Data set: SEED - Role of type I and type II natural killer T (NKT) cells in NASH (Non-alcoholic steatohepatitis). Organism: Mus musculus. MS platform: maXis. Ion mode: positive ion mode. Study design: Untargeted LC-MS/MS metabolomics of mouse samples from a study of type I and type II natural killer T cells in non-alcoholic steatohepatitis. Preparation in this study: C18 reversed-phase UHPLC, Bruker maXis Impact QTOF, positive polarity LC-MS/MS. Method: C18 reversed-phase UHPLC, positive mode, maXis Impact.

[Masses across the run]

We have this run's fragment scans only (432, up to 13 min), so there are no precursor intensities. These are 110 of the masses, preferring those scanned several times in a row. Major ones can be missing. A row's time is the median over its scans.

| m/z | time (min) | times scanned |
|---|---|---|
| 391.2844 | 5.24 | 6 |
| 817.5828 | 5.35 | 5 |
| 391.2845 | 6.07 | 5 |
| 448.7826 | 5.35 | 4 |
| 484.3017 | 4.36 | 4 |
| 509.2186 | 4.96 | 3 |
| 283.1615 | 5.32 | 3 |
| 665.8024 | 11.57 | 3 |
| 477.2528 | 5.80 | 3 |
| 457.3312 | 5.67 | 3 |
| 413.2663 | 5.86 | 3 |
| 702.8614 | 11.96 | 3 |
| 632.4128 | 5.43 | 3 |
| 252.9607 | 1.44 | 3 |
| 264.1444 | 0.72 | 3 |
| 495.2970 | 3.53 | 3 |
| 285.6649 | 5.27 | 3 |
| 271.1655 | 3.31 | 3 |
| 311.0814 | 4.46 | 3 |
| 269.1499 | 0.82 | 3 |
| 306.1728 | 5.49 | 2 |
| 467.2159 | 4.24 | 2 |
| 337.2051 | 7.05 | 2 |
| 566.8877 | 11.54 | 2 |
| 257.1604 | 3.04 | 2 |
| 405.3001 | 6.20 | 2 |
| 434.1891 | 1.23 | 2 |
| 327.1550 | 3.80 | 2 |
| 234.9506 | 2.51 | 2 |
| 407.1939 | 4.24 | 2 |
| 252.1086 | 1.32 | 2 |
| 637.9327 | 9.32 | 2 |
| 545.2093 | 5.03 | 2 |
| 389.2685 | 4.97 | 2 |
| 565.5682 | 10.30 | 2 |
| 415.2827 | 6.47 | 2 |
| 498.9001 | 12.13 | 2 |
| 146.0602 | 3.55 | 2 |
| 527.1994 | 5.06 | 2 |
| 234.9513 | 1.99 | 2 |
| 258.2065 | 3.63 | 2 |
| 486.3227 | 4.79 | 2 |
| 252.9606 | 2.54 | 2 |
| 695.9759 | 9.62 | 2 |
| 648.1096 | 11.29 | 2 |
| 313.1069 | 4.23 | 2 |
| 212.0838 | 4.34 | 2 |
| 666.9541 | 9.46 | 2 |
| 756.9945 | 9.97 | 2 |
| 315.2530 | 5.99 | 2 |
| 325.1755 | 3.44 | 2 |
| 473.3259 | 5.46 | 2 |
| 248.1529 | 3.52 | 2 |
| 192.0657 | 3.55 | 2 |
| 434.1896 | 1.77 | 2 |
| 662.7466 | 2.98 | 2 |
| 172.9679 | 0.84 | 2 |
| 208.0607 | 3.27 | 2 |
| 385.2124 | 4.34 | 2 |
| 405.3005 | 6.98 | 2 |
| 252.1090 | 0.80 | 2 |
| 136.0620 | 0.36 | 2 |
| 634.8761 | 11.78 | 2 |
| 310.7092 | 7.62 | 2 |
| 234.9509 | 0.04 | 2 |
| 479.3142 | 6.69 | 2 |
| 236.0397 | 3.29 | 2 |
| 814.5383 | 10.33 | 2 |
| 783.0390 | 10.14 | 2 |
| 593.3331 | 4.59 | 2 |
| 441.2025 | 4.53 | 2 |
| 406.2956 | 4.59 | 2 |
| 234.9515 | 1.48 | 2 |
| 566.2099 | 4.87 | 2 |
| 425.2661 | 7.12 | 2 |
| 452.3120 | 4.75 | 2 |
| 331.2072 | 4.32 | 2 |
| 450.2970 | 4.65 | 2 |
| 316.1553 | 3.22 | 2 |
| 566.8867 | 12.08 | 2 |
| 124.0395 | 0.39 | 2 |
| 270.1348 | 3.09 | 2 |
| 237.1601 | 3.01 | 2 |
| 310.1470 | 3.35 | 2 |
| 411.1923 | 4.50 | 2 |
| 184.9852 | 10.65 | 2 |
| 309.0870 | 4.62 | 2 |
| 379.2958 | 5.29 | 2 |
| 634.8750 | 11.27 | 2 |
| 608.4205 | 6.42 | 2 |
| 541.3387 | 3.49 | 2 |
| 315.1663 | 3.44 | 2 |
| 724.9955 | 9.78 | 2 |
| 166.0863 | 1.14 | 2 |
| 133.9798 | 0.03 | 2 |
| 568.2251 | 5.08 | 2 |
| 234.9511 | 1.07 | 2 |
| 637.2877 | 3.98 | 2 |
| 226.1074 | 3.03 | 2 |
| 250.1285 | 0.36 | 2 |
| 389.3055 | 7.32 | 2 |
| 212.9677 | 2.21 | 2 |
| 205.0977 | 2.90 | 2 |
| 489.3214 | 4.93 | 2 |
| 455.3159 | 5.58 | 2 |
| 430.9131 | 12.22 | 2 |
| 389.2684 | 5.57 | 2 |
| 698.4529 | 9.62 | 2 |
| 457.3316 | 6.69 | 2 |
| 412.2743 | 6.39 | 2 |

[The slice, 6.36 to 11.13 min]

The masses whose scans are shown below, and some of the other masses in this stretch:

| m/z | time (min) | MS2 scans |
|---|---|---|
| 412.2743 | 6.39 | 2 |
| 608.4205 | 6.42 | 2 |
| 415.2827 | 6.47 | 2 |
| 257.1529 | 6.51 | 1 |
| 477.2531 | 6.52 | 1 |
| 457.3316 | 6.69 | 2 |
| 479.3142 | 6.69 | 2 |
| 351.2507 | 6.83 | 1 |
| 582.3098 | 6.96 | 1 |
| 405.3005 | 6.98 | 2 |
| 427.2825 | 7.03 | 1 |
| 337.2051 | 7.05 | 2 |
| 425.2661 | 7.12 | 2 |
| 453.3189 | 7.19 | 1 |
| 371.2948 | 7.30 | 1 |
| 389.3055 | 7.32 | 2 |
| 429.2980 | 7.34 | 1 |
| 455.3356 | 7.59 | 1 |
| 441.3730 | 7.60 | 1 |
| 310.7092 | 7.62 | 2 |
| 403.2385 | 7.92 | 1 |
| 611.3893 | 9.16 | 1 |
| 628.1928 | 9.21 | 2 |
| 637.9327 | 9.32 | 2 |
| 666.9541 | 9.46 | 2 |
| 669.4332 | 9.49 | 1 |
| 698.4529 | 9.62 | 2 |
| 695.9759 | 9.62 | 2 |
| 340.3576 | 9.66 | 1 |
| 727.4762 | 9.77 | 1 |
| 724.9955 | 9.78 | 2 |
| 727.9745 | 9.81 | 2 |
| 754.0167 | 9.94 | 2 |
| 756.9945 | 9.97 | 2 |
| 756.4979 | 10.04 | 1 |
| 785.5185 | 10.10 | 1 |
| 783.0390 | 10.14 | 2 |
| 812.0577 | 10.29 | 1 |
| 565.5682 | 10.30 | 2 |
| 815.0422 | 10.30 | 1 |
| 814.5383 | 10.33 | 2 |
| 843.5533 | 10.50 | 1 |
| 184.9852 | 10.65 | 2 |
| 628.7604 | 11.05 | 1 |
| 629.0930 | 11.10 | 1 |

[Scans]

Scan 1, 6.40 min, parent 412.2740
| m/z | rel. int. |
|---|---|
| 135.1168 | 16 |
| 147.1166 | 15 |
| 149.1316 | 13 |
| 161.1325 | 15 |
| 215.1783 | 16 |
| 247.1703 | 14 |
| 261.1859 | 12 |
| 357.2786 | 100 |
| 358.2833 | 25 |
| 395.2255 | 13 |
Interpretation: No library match. No confident formula. By mass alone: 161.1325 C12H17+, 147.1166 C11H15+, 135.1168 C10H15+.

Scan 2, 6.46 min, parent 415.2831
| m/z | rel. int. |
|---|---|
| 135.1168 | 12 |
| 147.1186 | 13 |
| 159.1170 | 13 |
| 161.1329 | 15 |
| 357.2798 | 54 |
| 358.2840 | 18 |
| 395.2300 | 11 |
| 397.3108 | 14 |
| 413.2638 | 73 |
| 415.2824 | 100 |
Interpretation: The ion is C24H40NaO4+.

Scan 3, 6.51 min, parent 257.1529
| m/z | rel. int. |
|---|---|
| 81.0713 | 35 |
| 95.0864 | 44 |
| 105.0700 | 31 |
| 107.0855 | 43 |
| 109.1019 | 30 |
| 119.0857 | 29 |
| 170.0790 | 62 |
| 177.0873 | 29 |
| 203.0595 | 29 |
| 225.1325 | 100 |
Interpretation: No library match. No confident formula. By mass alone: 119.0857 C9H11+, 107.0855 C8H11+, 105.0700 C8H9+.

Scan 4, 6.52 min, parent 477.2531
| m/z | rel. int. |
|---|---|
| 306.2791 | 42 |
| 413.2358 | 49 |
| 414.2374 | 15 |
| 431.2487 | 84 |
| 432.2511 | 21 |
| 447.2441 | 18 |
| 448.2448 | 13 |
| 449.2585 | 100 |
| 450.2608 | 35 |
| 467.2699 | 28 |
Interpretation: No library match. Ranked ion formulas (unconfirmed): C24H37N4O4S+ 0.24. Neutral losses: CO to 449.2585, CH2O2 to 431.2487.

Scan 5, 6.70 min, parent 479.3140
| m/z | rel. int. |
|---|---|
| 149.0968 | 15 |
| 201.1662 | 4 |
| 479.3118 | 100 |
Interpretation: Tentative composition C29H44NaO4+. This ion alone may not settle the call.
Peak formulas, by exact mass: 149.0968: C10H13O+; 479.3118: C29H44NaO4+ precursor

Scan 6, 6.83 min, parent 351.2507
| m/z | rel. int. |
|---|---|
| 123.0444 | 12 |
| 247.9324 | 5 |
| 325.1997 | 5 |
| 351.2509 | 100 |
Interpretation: A weak lead: FA 18:1;O2 methyl ester, C19H36O4, [M+Na]+. This ion alone may not settle the call.
Peak formulas, by exact mass: 123.0444: C7H7O2+; 351.2509: C19H36NaO4+ precursor

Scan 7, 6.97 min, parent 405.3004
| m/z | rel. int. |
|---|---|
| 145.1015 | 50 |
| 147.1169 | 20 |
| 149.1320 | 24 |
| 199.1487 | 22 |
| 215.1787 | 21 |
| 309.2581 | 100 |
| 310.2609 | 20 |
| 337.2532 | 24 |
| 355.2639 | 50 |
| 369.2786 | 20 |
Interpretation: Putatively methyl (3alpha)-3-hydroxy-12-oxocholan-24-oate (C25H40O4, [M+H]+): COC(=O)CCC(C)C1CCC2C3CCC4CC(O)CCC4(C)C3CC(=O)C12C. Compound class: Steroids and steroid derivatives.
Peak formulas, by exact mass: 145.1015: C11H13+; 147.1169: C11H15+; 149.1320: C11H17+; 199.1487: C15H19+; 215.1787: C16H23+; 309.2581: C23H33+; 337.2532: C24H33O+; 355.2639: C24H35O2+; 369.2786: C25H37O2+

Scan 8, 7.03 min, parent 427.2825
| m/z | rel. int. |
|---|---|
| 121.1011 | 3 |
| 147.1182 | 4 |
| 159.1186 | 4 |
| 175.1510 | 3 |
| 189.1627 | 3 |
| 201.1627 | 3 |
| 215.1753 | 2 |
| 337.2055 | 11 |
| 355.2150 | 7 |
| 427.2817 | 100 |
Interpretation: Elutes with scan 7, and together they fit one molecule, C25H40O4, as [M+H]+ there and [M+Na]+ here. The ion is then C25H40NaO4+.

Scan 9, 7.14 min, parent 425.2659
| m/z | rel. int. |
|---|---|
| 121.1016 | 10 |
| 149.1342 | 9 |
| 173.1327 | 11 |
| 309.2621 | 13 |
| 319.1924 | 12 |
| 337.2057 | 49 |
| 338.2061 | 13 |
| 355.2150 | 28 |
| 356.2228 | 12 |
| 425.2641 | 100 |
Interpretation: Tentative composition C25H38NaO4+. This scan alone may not settle the call.

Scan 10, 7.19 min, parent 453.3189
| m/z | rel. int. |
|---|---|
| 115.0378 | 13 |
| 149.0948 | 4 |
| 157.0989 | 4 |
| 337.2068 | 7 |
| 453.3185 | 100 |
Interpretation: The ion is C24H46NaO6+. This scan alone may not settle the call.

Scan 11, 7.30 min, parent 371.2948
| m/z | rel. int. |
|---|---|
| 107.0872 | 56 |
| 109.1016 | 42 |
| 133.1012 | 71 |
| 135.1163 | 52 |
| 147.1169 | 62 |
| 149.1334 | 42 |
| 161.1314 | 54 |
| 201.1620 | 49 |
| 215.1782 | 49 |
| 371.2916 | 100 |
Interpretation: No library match. No confident formula. By mass alone: 147.1169 C11H15+, 133.1012 C10H13+, 109.1016 C8H13+.

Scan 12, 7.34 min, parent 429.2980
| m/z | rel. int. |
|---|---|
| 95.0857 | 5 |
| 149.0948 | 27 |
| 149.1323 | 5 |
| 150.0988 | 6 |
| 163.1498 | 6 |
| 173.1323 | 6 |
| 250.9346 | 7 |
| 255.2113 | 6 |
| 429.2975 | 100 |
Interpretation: Tentative composition C25H42NaO4+. This ion alone may not settle the call.

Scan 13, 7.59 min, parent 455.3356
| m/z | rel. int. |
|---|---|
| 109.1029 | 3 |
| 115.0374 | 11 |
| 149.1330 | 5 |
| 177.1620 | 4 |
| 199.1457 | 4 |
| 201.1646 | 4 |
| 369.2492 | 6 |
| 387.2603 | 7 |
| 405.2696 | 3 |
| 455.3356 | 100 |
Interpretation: The ion is C24H48NaO6+. This scan alone may not settle the call.

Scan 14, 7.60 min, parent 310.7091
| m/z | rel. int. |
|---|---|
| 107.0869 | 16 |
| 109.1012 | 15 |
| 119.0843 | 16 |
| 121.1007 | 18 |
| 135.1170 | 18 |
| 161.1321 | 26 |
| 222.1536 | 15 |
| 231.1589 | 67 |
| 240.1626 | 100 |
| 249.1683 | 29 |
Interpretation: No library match. No confident formula. By mass alone: 109.1012 C8H13+.

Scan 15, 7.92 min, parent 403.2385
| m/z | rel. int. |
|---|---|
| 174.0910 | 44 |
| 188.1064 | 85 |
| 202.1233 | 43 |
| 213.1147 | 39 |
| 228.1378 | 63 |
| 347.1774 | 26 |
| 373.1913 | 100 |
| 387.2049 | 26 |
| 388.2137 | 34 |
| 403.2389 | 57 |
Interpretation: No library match. No confident formula.

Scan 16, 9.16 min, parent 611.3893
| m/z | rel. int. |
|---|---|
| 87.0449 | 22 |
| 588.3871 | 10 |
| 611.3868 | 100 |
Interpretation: Reads as siloxane background ion. This scan alone may not settle the call.

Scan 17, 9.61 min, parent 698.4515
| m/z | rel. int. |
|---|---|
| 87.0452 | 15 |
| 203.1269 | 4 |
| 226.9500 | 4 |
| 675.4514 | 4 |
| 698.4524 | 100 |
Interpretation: Reads as siloxane background ion. This scan alone may not settle the call.

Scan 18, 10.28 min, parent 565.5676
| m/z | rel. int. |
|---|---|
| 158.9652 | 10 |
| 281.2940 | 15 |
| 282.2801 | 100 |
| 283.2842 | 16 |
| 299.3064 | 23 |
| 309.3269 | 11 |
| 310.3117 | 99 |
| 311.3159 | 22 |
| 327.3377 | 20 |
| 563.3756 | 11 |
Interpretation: [M+H]+ of C36H72N2O2; probably N-[2-(hexadecanoylamino)ethyl]octadecanamide, CCCCCCCCCCCCCCCCCC(=O)NCCNC(=O)CCCCCCCCCCCCCCC or a near isomer. Likely class: Fatty Acyls.
Peak formulas, by exact mass: 282.2801: C18H36NO+; 299.3064: C18H39N2O+; 309.3269: C20H41N2+; 310.3117: C20H40NO+; 327.3377: C20H43N2O+

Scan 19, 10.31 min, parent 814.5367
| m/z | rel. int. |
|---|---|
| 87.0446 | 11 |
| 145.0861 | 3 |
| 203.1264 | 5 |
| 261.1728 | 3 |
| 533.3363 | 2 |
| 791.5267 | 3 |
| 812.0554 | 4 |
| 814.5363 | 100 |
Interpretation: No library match. No confident formula. By mass alone: 145.0861 C7H13O3+, 87.0446 C4H7O2+.

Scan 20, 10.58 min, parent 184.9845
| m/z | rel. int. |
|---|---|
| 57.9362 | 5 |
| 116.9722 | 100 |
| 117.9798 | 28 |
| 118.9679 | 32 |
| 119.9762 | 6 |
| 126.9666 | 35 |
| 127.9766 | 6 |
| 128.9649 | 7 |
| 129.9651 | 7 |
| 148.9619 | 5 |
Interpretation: Reads as inorganic or metal-containing ion.

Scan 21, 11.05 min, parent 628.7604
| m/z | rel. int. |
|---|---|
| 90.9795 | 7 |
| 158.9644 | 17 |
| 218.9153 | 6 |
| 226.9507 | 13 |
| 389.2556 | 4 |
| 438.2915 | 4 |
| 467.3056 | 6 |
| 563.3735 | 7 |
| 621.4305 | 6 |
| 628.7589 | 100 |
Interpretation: Reads as inorganic or metal-containing ion.

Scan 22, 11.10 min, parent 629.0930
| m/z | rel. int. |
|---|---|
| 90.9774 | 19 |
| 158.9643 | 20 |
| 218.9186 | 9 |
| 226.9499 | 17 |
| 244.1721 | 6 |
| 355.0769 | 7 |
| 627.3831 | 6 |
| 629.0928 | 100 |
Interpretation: Reads as inorganic or metal-containing ion.

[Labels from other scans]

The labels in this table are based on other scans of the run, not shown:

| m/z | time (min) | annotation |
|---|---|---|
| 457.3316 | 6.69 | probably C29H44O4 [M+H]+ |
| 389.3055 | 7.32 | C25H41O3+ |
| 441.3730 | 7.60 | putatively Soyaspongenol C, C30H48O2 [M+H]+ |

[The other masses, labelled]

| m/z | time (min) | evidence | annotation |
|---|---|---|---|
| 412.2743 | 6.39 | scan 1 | unknown |
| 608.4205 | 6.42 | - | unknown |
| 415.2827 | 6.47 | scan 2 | probably C24H40NaO4+ |
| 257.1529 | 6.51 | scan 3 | unknown |
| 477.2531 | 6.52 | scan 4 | unknown |
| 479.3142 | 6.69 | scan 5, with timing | probably [M+Na]+ of the molecule that gives 457.3316 (C29H44O4) |
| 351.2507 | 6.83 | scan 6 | tentatively FA 18:1;O2 methyl ester, C19H36O4 [M+Na]+ |
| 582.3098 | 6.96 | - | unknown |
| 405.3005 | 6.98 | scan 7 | putatively methyl (3alpha)-3-hydroxy-12-oxocholan-24-oate, C25H40O4 [M+H]+ |
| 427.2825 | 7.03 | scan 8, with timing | probably [M+Na]+ of the molecule that gives 405.3005 (C25H40O4) |
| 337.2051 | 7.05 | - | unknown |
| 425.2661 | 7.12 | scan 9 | tentatively C25H38NaO4+ |
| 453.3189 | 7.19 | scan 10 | probably C24H46NaO6+ |
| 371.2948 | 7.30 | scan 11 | unknown |
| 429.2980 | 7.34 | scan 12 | tentatively C25H42NaO4+ |
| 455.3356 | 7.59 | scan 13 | probably C24H48NaO6+ |
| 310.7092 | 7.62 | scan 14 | unknown |
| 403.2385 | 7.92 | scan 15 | unknown |
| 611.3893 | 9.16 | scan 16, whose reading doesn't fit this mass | unknown |
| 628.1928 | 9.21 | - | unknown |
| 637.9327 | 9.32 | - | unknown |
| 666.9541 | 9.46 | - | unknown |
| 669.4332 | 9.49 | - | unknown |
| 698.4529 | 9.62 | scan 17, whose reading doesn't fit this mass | unknown |
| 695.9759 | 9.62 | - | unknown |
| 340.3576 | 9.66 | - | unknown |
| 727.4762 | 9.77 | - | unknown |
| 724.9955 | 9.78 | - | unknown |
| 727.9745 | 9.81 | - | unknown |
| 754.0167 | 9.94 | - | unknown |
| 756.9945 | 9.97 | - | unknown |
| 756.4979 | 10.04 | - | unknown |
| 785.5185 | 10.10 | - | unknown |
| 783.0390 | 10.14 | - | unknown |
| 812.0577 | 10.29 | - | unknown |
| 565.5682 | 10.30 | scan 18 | likely N-[2-(hexadecanoylamino)ethyl]octadecanamide or an isomer, C36H72N2O2 [M+H]+, usually a lab contaminant |
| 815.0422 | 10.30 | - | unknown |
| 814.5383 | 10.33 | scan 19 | unknown |
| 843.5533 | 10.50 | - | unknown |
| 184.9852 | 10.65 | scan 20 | probably an inorganic or metal-containing ion |
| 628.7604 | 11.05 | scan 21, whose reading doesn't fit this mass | unknown |
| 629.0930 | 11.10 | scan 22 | probably an inorganic or metal-containing ion |

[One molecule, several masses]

- At 6.69 min, 2 masses probably come from one molecule, C29H44O4: 457.3316 [M+H]+ and 479.3142 [M+Na]+.
- At 6.98 min, 2 masses probably come from one molecule, putatively methyl (3alpha)-3-hydroxy-12-oxocholan-24-oate (C25H40O4): 405.3005 [M+H]+ and 427.2825 [M+Na]+.